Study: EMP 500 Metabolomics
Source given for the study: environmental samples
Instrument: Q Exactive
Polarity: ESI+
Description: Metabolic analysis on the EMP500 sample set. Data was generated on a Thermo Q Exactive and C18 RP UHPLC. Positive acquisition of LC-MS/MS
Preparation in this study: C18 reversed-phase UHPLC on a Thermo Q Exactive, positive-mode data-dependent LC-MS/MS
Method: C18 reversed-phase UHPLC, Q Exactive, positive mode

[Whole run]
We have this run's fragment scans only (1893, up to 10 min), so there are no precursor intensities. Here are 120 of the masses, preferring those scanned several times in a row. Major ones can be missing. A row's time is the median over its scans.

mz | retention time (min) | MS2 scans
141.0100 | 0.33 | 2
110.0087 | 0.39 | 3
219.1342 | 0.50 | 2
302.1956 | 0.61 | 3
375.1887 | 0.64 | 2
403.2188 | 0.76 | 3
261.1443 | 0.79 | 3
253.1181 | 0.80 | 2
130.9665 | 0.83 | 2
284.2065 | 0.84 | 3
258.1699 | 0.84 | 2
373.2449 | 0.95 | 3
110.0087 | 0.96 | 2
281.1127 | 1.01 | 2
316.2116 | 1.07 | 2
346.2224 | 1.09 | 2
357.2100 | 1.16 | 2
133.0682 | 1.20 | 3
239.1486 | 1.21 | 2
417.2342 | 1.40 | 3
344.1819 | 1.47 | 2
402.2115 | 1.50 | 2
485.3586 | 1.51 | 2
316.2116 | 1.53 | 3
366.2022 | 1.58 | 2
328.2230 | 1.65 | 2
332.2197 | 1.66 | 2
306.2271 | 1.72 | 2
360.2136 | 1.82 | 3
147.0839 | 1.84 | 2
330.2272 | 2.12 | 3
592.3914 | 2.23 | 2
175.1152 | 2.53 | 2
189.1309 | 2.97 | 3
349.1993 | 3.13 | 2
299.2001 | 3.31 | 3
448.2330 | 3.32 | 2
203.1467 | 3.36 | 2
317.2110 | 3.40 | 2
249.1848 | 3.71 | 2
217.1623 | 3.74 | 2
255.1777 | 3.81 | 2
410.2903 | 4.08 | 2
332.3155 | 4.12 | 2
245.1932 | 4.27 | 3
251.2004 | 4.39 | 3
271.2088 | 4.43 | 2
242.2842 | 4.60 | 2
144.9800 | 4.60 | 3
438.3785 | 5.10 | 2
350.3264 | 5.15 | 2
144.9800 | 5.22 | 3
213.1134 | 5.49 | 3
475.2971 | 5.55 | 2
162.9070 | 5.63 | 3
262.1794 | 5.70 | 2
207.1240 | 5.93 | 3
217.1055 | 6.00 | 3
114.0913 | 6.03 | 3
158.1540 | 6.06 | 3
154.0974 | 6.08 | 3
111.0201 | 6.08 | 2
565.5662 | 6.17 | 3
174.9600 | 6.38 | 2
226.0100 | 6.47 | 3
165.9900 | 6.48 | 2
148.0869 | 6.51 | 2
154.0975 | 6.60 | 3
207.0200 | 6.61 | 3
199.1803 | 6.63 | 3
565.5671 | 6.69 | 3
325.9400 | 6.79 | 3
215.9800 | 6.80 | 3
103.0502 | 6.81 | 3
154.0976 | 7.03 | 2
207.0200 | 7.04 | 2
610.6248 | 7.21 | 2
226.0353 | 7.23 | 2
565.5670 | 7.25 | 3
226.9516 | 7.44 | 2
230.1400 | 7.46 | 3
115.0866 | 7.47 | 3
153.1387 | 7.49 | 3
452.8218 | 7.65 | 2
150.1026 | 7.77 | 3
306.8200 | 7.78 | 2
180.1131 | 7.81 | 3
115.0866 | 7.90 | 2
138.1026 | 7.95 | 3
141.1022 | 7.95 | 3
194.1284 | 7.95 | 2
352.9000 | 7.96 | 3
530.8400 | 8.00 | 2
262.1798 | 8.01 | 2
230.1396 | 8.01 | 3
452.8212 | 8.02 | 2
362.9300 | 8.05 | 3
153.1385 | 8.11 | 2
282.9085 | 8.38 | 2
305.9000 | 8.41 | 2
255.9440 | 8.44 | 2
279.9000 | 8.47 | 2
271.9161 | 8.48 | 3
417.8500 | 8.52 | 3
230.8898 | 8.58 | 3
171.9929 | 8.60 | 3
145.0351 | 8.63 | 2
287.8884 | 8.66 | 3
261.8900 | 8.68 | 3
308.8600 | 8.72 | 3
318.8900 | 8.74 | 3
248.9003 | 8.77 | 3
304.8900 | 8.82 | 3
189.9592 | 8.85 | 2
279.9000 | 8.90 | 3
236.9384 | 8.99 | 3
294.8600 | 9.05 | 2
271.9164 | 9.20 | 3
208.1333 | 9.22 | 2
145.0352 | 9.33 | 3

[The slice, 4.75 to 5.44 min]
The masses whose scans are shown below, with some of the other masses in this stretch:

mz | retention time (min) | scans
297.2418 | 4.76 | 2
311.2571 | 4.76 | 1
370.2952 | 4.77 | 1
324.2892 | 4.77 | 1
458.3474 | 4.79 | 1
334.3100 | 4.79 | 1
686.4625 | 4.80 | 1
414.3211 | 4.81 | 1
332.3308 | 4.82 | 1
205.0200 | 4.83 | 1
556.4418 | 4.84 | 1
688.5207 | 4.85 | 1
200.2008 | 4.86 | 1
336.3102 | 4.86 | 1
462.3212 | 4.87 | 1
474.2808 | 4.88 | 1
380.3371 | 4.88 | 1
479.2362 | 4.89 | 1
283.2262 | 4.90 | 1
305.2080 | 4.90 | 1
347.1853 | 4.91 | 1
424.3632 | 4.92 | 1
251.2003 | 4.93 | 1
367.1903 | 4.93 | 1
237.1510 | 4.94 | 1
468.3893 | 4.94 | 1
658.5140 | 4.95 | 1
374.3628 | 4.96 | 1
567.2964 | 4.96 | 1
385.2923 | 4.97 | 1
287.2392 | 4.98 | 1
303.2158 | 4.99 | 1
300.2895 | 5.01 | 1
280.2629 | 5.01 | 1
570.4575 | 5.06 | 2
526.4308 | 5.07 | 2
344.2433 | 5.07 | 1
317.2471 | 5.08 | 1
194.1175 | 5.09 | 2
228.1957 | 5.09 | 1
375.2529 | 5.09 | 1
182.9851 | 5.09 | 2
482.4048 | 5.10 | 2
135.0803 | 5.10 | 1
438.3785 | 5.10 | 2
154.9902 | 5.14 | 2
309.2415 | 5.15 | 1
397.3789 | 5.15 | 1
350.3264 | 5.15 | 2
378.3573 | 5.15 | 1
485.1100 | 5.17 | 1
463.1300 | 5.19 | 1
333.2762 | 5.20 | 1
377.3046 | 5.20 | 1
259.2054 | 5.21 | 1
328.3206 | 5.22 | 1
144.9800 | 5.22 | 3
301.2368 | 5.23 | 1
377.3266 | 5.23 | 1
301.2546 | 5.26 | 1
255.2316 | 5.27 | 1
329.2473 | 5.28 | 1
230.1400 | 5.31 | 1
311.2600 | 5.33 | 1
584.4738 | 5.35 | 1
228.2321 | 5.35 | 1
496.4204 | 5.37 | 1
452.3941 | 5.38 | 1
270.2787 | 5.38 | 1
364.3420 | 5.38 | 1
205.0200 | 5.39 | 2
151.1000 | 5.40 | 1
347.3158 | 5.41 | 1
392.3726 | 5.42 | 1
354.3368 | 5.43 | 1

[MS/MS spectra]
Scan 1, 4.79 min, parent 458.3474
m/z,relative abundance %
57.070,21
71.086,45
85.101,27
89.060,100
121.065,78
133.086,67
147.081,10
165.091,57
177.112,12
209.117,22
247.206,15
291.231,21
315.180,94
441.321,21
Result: Likely formula C25H44O6 ([M+NH4]+, ion C25H48NO6+).
Assigned peaks: 57.070 = C4H9+ | 71.086 = C5H11+ | 85.101 = C6H13+ | 121.065 = C8H9O+ | 147.081 = C10H11O+ | 165.091 = C10H13O2+ | 209.117 = C12H17O3+ | 247.206 = C17H27O+ | 315.180 = C16H27O6+ | 441.321 = C25H45O6+ (loss of NH3)
Ranked candidates for C25H44O6 [M+NH4]+: CCCCCCC(C)(C)c1ccc(OCCOCCOCCOCCOCCO)cc1 28% | CCCCCCCCCc1ccc(OCCOCCOCCOCCOCCO)cc1 14% | not listed 58%

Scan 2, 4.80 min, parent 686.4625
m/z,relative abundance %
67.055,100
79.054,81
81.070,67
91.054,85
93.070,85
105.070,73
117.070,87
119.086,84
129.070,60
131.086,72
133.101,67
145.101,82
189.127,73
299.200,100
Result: Tentative composition C40H64NO8+.
Assigned peaks: 67.055 = C5H7+ | 79.054 = C6H7+ | 81.070 = C6H9+ | 91.054 = C7H7+ | 93.070 = C7H9+ | 105.070 = C8H9+ | 117.070 = C9H9+ | 119.086 = C9H11+ | 129.070 = C10H9+ | 131.086 = C10H11+ | 133.101 = C10H13+ | 145.101 = C11H13+ | 189.127 = C13H17O+ | 299.200 = C20H27O2+

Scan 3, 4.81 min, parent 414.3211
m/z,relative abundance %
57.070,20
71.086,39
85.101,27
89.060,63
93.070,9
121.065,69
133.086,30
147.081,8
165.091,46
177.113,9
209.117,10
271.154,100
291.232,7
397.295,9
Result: Likely formula C23H40O5 ([M+NH4]+, ion C23H44NO5+).
Assigned peaks: 57.070 = C4H9+ | 71.086 = C5H11+ | 85.101 = C6H13+ | 93.070 = C7H9+ | 121.065 = C8H9O+ | 147.081 = C10H11O+ | 165.091 = C10H13O2+ | 209.117 = C12H17O3+ | 271.154 = C14H23O5+ | 397.295 = C23H41O5+ (loss of NH3)

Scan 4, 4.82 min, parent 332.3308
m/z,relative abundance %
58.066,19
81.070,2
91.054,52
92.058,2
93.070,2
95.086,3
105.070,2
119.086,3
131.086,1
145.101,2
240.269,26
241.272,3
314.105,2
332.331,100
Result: Likely Benzyl-dimethyl-tetradecylammonium, CCCCCCCCCCCCCC[N+](C)(C)Cc1ccccc1 or a close isomer (C23H42N, [M]+). Likely class: Benzene and substituted derivatives.
Assigned peaks: 58.066 = C3H8N+ | 81.070 = C6H9+ | 91.054 = C7H7+ | 95.086 = C7H11+ | 105.070 = C8H9+ | 119.086 = C9H11+ | 240.269 = C16H34N+ (loss of C7H8) | 332.331 = precursor

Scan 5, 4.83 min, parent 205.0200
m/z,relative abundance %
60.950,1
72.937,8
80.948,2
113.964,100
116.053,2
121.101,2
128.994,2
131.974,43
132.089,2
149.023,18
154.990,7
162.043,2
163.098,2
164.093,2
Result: Reads as inorganic or metal-containing ion.

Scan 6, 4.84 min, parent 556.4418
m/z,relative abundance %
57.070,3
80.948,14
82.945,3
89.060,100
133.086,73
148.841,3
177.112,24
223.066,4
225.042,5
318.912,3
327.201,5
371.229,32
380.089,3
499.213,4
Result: Likely Octaethylene glycol monododecyl ether, CCCCCCCCCCCCOCCOCCOCCOCCOCCOCCOCCOCCO or a close isomer (C28H58O9, [M+NH4]+). Likely class: Organooxygen compounds.
Assigned peaks: 89.060 = C4H9O2+ | 133.086 = C6H13O3+ | 177.112 = C8H17O4+ | 327.201 = C14H31O8+ | 371.229 = C16H35O9+

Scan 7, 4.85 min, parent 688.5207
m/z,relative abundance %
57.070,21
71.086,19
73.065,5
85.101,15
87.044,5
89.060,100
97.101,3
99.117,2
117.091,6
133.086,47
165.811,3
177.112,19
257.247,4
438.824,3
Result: Tentatively CCCCCCCCCCCCOCCOCCOCCOCCOCCOCCOCCOCCOCCOCCOCCO or a related isomer (C34H70O12, [M+NH4]+). Likely class: Organooxygen compounds.
Assigned peaks: 57.070 = C4H9+ | 71.086 = C5H11+ | 73.065 = C4H9O+ | 85.101 = C6H13+ | 87.044 = C4H7O2+ | 89.060 = C4H9O2+ | 117.091 = C6H13O2+ | 133.086 = C6H13O3+ | 177.112 = C8H17O4+

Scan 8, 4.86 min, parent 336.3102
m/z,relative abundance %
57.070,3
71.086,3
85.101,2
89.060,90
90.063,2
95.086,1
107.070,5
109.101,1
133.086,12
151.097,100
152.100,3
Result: Likely Triethylene Glycol Monododecyl Ether, CCCCCCCCCCCCOCCOCCOCCO or a close isomer (C18H38O4, [M+NH4]+). Likely class: Organooxygen compounds.
Assigned peaks: 107.070 = C4H11O3+ | 151.097 = C6H15O4+

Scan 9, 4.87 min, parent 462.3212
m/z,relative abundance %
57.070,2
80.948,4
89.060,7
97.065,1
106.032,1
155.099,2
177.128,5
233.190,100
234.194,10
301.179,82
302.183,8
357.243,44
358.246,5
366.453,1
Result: Tentative composition C27H44NO5+.
Assigned peaks: 177.128 = C12H17O+ | 233.190 = C16H25O+ | 301.179 = C19H25O3+ | 357.243 = C23H33O3+

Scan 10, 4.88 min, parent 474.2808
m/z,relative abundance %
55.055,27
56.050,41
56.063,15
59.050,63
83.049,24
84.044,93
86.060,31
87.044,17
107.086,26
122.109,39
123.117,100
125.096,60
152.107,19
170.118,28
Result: Likely formula C22H36N2O8 ([M+NH4]+, ion C22H40N3O8+). This ion alone may not settle the call.
Assigned peaks: 55.055 = C4H7+ | 56.050 = C3H6N+ | 59.050 = C3H7O+ | 83.049 = C5H7O+ | 84.044 = C4H6NO+ | 86.060 = C4H8NO+ | 87.044 = C4H7O2+ | 107.086 = C8H11+ | 123.117 = C9H15+ | 125.096 = C8H13O+ | 152.107 = C9H14NO+ | 170.118 = C9H16NO2+

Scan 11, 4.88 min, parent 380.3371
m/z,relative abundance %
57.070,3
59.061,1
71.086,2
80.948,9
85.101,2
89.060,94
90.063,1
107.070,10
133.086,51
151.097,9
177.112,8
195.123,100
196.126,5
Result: Tentatively 3,6,9,12-Tetraoxatetracosan-1-ol, CCCCCCCCCCCCOCCOCCOCCOCCO or a related isomer (C20H42O5, [M+NH4]+). Likely class: Organooxygen compounds.
Assigned peaks: 107.070 = C4H11O3+ | 151.097 = C6H15O4+ | 195.123 = C8H19O5+

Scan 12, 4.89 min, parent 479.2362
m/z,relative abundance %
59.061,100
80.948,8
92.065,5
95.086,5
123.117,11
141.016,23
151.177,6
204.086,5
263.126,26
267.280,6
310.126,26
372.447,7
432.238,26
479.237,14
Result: Elutes with scan 10, and the two masses fit one molecule, C22H36N2O8, as [M+NH4]+ there and [M+Na]+ here. The ion is then C22H36N2NaO8+.
Assigned peaks: 59.061 = C2H7N2+ | 95.086 = C7H11+ | 123.117 = C9H15+ | 141.016 = C4H6NaO4+ | 204.086 = C8H14NO5+ | 310.126 = C13H21NNaO6+ | 479.237 = precursor

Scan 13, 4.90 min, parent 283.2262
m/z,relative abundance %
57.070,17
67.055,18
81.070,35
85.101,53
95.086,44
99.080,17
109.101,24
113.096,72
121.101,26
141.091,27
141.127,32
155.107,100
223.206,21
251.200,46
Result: A weak lead: FA 16:2;O methyl ester, C17H30O3, [M+H]+.
Assigned peaks: 57.070 = C4H9+ | 67.055 = C5H7+ | 81.070 = C6H9+ | 85.101 = C6H13+ | 95.086 = C7H11+ | 99.080 = C6H11O+ | 109.101 = C8H13+ | 113.096 = C7H13O+ | 121.101 = C9H13+ | 141.091 = C8H13O2+ | 141.127 = C9H17O+ | 155.107 = C9H15O2+ | 223.206 = C15H27O+ (loss of C2H4O2) | 251.200 = C16H27O2+ (loss of CH4O)

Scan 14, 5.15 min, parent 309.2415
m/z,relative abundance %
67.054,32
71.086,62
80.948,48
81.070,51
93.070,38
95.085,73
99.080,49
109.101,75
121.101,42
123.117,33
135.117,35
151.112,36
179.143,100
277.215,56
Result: A weak lead: FA 18:3;O methyl ester, C19H32O3, [M+H]+.
Assigned peaks: 67.054 = C5H7+ | 71.086 = C5H11+ | 81.070 = C6H9+ | 93.070 = C7H9+ | 95.085 = C7H11+ | 99.080 = C6H11O+ | 109.101 = C8H13+ | 121.101 = C9H13+ | 123.117 = C9H15+ | 135.117 = C10H15+ | 151.112 = C10H15O+ | 179.143 = C12H19O+ | 277.215 = C18H29O2+ (loss of CH4O)

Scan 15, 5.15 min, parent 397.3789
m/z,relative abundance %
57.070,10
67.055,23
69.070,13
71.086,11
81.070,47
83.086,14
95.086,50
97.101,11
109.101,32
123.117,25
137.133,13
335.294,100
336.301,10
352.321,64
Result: Tentative composition C24H49N2O2+. This ion alone may not settle the call.
Assigned peaks: 57.070 = C4H9+ | 67.055 = C5H7+ | 69.070 = C5H9+ | 71.086 = C5H11+ | 81.070 = C6H9+ | 83.086 = C6H11+ | 95.086 = C7H11+ | 97.101 = C7H13+ | 109.101 = C8H13+ | 123.117 = C9H15+ | 137.133 = C10H17+ | 352.321 = C22H42NO2+ (loss of C2H7N)

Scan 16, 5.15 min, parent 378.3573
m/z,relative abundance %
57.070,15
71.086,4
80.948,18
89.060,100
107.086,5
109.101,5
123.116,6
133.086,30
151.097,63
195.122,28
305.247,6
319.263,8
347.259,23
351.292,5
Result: Tentative composition C21H48NO4+.
Assigned peaks: 57.070 = C4H9+ | 71.086 = C5H11+ | 107.086 = C8H11+ | 109.101 = C8H13+ | 123.116 = C9H15+ | 151.097 = C6H15O4+
Ranked candidates for C21H44O4 [M+NH4]+: 2-[2-(2-pentadecoxyethoxy)ethoxy]ethanol, CCCCCCCCCCCCCCCOCCOCCOCCO 47% | not listed 53%

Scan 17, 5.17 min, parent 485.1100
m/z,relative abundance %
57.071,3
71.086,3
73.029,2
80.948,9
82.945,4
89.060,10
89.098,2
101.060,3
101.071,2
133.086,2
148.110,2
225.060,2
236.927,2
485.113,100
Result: Tentative composition C23H21F3N2NaO3S+. This ion alone may not settle the call.
Assigned peaks: 57.071 = C4H9+ | 71.086 = C5H11+ | 73.029 = C3H5O2+ | 101.060 = C5H9O2+ | 101.071 = C4H9N2O+ | 148.110 = C8H15NNa+ | 225.060 = C9H9F3N2Na+ | 485.113 = precursor

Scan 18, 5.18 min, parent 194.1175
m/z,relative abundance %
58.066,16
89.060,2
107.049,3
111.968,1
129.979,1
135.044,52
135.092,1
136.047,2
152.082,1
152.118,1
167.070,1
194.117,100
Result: Likely formula C11H16NO2 ([M]+, ion C11H16NO2+).
Assigned peaks: 58.066 = C3H8N+ | 107.049 = C7H7O+ (loss of C4H9NO) | 135.044 = C8H7O2+ (loss of C3H9N) | 194.117 = precursor
Ranked candidates for C11H16NO2 [M]+: (4-carboxyphenyl)methyl-trimethylazanium, C[N+](C)(C)Cc1ccc(C(=O)O)cc1 57% | (3-carboxyphenyl)methyl-trimethylazanium, C[N+](C)(C)Cc1cccc(C(=O)O)c1 6% | not listed 37%

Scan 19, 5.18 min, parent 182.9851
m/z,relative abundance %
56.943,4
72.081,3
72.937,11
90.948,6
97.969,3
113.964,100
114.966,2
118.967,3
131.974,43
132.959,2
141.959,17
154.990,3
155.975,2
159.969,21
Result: Reads as inorganic or metal-containing ion.

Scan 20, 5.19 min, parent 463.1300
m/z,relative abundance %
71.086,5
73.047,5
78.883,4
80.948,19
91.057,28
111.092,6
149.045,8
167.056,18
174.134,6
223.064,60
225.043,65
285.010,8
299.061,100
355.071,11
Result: Reads as siloxane background ion.

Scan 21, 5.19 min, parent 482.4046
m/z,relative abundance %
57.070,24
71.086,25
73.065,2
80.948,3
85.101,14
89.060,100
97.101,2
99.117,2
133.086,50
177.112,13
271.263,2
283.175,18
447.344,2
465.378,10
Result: Likely formula C25H52O7 ([M+NH4]+, ion C25H56NO7+). Likely class: Organooxygen compounds.
Assigned peaks: 57.070 = C4H9+ | 71.086 = C5H11+ | 85.101 = C6H13+ | 283.175 = C12H27O7+ | 465.378 = C25H53O7+ (loss of NH3)

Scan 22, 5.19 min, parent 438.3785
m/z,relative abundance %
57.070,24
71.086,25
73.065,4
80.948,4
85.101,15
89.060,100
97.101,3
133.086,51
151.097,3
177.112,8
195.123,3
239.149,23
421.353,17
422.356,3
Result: Likely formula C23H48O6 ([M+NH4]+, ion C23H52NO6+). Likely class: Organooxygen compounds.
Assigned peaks: 57.070 = C4H9+ | 71.086 = C5H11+ | 73.065 = C4H9O+ | 85.101 = C6H13+ | 239.149 = C10H23O6+ | 421.353 = C23H49O6+ (loss of NH3)

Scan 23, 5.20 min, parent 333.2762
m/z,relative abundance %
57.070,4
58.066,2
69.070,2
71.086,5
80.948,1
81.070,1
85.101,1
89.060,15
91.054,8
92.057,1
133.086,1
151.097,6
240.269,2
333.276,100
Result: Likely formula C20H38O2 ([M+Na]+, ion C20H38NaO2+). This ion alone may not settle the call.
Assigned peaks: 57.070 = C4H9+ | 69.070 = C5H9+ | 71.086 = C5H11+ | 81.070 = C6H9+ | 85.101 = C6H13+ | 91.054 = C7H7+ | 333.276 = precursor

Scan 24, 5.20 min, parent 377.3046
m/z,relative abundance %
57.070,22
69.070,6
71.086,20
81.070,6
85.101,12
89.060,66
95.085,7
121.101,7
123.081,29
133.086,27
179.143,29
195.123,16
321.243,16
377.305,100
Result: Tentative composition C24H41O3+.
Assigned peaks: 57.070 = C4H9+ | 69.070 = C5H9+ | 71.086 = C5H11+ | 81.070 = C6H9+ | 85.101 = C6H13+ | 95.085 = C7H11+ | 121.101 = C9H13+ | 123.081 = C8H11O+ | 179.143 = C12H19O+ | 321.243 = C20H33O3+ (loss of C4H8) | 377.305 = precursor
Ranked candidates for C24H40O3 [M+H]+: CCCCCc1oc(C=CCCCCCCCCCCC(=O)O)c(C)c1C (in silico) 20% | not listed 80%

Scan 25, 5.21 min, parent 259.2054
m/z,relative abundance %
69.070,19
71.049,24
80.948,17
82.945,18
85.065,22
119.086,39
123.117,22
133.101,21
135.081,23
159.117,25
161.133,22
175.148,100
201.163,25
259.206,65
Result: Composition C18H27O+; not identified further. Likely class: Prenol lipids.
Assigned peaks: 69.070 = C5H9+ | 71.049 = C4H7O+ | 85.065 = C5H9O+ | 119.086 = C9H11+ | 123.117 = C9H15+ | 133.101 = C10H13+ | 135.081 = C9H11O+ | 159.117 = C12H15+ | 161.133 = C12H17+ (loss of C6H10O) | 175.148 = C13H19+ (loss of C5H8O) | 201.163 = C15H21+ (loss of C3H6O) | 259.206 = precursor

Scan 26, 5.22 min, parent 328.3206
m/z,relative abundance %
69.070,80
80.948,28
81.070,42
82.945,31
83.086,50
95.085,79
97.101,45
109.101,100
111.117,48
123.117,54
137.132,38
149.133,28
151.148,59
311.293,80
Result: Comes out with scan 23, and together they fit one molecule, C20H38O2, as [M+Na]+ there and [M+NH4]+ here. The ion is then C20H42NO2+.
Assigned peaks: 69.070 = C5H9+ | 81.070 = C6H9+ | 83.086 = C6H11+ | 95.085 = C7H11+ | 97.101 = C7H13+ | 109.101 = C8H13+ | 111.117 = C8H15+ | 123.117 = C9H15+ | 137.132 = C10H17+ | 149.133 = C11H17+ | 151.148 = C11H19+ | 311.293 = C20H39O2+ (loss of NH3)

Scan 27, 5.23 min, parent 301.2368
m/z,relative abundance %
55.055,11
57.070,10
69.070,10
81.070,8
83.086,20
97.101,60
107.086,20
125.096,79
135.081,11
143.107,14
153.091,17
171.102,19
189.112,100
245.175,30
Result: Likely formula C17H32O4 ([M+H]+, ion C17H33O4+). Likely class: Fatty Acyls.
Assigned peaks: 55.055 = C4H7+ | 57.070 = C4H9+ | 69.070 = C5H9+ | 81.070 = C6H9+ | 83.086 = C6H11+ | 97.101 = C7H13+ | 107.086 = C8H11+ | 125.096 = C8H13O+ | 135.081 = C9H11O+ | 143.107 = C8H15O2+ | 153.091 = C9H13O2+ | 171.102 = C9H15O3+ | 189.112 = C9H17O4+ | 245.175 = C13H25O4+ (loss of C4H8)
Ranked candidates for C17H32O4 [M+H]+: Dibutyl nonanedioate, CCCCOC(=O)CCCCCCCC(=O)OCCCC 9% | bis(2-methylpropyl) nonanedioate, CC(C)COC(=O)CCCCCCCC(=O)OCC(C)C 4% | not listed 87%

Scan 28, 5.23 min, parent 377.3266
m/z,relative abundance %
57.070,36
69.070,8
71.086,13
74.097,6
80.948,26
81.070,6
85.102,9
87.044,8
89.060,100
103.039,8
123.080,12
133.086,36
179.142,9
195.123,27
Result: Tentatively 2-[2-[2-(2-tridecoxyethoxy)ethoxy]ethoxy]ethanol, CCCCCCCCCCCCCOCCOCCOCCOCCO or a related isomer (C21H44O5, [M+H]+). Likely class: Organooxygen compounds.
Assigned peaks: 57.070 = C4H9+ | 69.070 = C5H9+ | 71.086 = C5H11+ | 81.070 = C6H9+ | 85.102 = C6H13+ | 87.044 = C4H7O2+ | 103.039 = C4H7O3+ | 123.080 = C8H11O+ | 179.142 = C12H19O+ | 195.123 = C8H19O5+

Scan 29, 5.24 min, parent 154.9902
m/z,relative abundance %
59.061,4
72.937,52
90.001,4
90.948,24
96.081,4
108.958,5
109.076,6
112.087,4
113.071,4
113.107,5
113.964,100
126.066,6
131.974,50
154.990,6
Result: Reads as inorganic or metal-containing ion.

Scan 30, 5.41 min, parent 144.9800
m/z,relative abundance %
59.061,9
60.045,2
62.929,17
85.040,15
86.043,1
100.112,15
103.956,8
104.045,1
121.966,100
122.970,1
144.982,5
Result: Reads as inorganic or metal-containing ion. A better scan would help confirm this.

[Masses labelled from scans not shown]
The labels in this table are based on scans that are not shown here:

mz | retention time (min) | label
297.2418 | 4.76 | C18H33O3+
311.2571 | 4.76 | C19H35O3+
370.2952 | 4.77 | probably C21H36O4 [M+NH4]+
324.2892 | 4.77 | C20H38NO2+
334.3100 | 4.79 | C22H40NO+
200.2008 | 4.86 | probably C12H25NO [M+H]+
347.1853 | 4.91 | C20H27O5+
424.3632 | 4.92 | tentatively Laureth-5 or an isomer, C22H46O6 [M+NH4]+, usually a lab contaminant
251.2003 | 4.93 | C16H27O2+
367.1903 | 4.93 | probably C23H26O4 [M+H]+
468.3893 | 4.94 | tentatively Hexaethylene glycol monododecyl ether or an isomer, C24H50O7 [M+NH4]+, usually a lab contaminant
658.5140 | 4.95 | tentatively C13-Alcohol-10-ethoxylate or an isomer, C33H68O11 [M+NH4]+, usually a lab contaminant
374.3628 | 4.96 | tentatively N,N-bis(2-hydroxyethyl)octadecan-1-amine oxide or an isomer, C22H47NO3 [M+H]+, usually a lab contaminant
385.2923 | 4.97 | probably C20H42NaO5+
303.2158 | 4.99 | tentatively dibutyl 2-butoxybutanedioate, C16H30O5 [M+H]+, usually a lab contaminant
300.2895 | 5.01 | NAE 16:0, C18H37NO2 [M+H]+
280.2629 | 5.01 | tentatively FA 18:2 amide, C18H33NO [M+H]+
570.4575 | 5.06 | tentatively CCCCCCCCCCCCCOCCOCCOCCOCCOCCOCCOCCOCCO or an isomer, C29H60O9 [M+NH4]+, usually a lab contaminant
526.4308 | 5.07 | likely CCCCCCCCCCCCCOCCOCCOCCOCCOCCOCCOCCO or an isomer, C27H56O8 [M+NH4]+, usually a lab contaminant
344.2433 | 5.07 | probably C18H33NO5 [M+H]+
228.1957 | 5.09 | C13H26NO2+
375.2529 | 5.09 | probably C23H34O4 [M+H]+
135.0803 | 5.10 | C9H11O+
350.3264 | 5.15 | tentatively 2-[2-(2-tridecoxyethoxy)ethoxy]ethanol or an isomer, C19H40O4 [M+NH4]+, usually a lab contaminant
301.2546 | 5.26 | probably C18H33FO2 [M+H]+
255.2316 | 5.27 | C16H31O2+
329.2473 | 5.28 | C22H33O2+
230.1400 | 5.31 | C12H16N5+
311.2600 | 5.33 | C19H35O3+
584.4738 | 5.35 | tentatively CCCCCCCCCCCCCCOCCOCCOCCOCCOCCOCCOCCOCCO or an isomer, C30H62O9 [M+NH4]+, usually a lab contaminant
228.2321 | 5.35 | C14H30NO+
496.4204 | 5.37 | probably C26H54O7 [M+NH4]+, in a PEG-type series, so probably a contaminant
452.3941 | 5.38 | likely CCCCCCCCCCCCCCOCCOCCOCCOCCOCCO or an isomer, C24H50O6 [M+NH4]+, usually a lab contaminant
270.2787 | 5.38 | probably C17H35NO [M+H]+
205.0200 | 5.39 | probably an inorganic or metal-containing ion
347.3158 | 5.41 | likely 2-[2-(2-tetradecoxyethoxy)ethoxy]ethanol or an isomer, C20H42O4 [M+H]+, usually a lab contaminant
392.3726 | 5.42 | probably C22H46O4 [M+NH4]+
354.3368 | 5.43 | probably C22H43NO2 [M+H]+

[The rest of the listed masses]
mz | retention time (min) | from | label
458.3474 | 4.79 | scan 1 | probably C25H44O6 [M+NH4]+
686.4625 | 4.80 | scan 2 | tentatively C40H64NO8+
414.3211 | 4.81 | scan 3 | probably C23H40O5 [M+NH4]+
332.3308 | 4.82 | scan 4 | likely Benzyl-dimethyl-tetradecylammonium or an isomer, C23H42N [M]+, usually a lab contaminant
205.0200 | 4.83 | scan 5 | probably an inorganic or metal-containing ion
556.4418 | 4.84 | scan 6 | likely Octaethylene glycol monododecyl ether or an isomer, C28H58O9 [M+NH4]+, usually a lab contaminant
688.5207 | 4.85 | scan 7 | tentatively CCCCCCCCCCCCOCCOCCOCCOCCOCCOCCOCCOCCOCCOCCOCCO or an isomer, C34H70O12 [M+NH4]+, usually a lab contaminant
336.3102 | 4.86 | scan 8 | likely Triethylene Glycol Monododecyl Ether or an isomer, C18H38O4 [M+NH4]+, usually a lab contaminant
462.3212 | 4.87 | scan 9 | tentatively C27H44NO5+
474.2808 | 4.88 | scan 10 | probably C22H36N2O8 [M+NH4]+
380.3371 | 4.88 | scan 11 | tentatively 3,6,9,12-Tetraoxatetracosan-1-ol or an isomer, C20H42O5 [M+NH4]+, usually a lab contaminant
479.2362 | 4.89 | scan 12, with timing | probably [M+Na]+ of the molecule that gives 474.2808 (C22H36N2O8)
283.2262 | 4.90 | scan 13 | tentatively FA 16:2;O methyl ester, C17H30O3 [M+H]+
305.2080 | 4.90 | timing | probably [M+Na]+ of the molecule that gives 283.2262 (tentatively FA 16:2;O methyl ester)
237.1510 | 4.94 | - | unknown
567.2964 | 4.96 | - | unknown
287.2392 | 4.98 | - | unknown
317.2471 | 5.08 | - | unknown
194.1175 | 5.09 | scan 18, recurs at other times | probably C11H16NO2 [M]+ (perhaps background, or a peak's tail)
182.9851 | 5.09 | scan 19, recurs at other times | probably an inorganic or metal-containing ion (perhaps background, or a peak's tail)
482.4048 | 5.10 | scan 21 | probably C25H52O7 [M+NH4]+, in a PEG-type series, so probably a contaminant
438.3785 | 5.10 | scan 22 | probably C23H48O6 [M+NH4]+, in a PEG-type series, so probably a contaminant
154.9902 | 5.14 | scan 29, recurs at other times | probably an inorganic or metal-containing ion (perhaps background, or a peak's tail)
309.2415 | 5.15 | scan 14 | tentatively FA 18:3;O methyl ester, C19H32O3 [M+H]+
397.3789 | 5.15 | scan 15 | tentatively C24H49N2O2+
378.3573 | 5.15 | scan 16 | tentatively C21H48NO4+
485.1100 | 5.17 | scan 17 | tentatively C23H21F3N2NaO3S+
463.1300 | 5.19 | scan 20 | probably a siloxane background ion
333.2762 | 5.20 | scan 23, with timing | probably [M+Na]+ of the molecule that gives 328.3206 (C20H38O2)
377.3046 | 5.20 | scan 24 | tentatively C24H41O3+
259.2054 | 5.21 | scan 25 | C18H27O+
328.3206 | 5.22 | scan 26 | probably C20H38O2 [M+NH4]+
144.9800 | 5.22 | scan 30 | probably an inorganic or metal-containing ion
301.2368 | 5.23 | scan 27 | probably C17H32O4 [M+H]+
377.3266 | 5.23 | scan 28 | tentatively 2-[2-[2-(2-tridecoxyethoxy)ethoxy]ethoxy]ethanol or an isomer, C21H44O5 [M+H]+, usually a lab contaminant
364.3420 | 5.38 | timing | probably [M+NH4]+ of the molecule that gives 347.3158 (likely 2-[2-(2-tetradecoxyethoxy)ethoxy]ethanol or an isomer), usually a lab contaminant
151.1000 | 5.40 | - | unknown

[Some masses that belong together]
- At 4.88 min, 2 masses probably come from one molecule, C22H36N2O8: 474.2808 [M+NH4]+ and 479.2362 [M+Na]+.
- At 4.90 min, 2 masses probably come from one molecule, tentatively FA 16:2;O methyl ester (C17H30O3): 283.2262 [M+H]+ and 305.2080 [M+Na]+.
- At 5.22 min, 2 masses probably come from one molecule, C20H38O2: 328.3206 [M+NH4]+ and 333.2762 [M+Na]+.
- At 5.41 min, 2 masses probably come from one molecule, likely 2-[2-(2-tetradecoxyethoxy)ethoxy]ethanol or an isomer (C20H42O4), usually a lab contaminant: 347.3158 [M+H]+ and 364.3420 [M+NH4]+.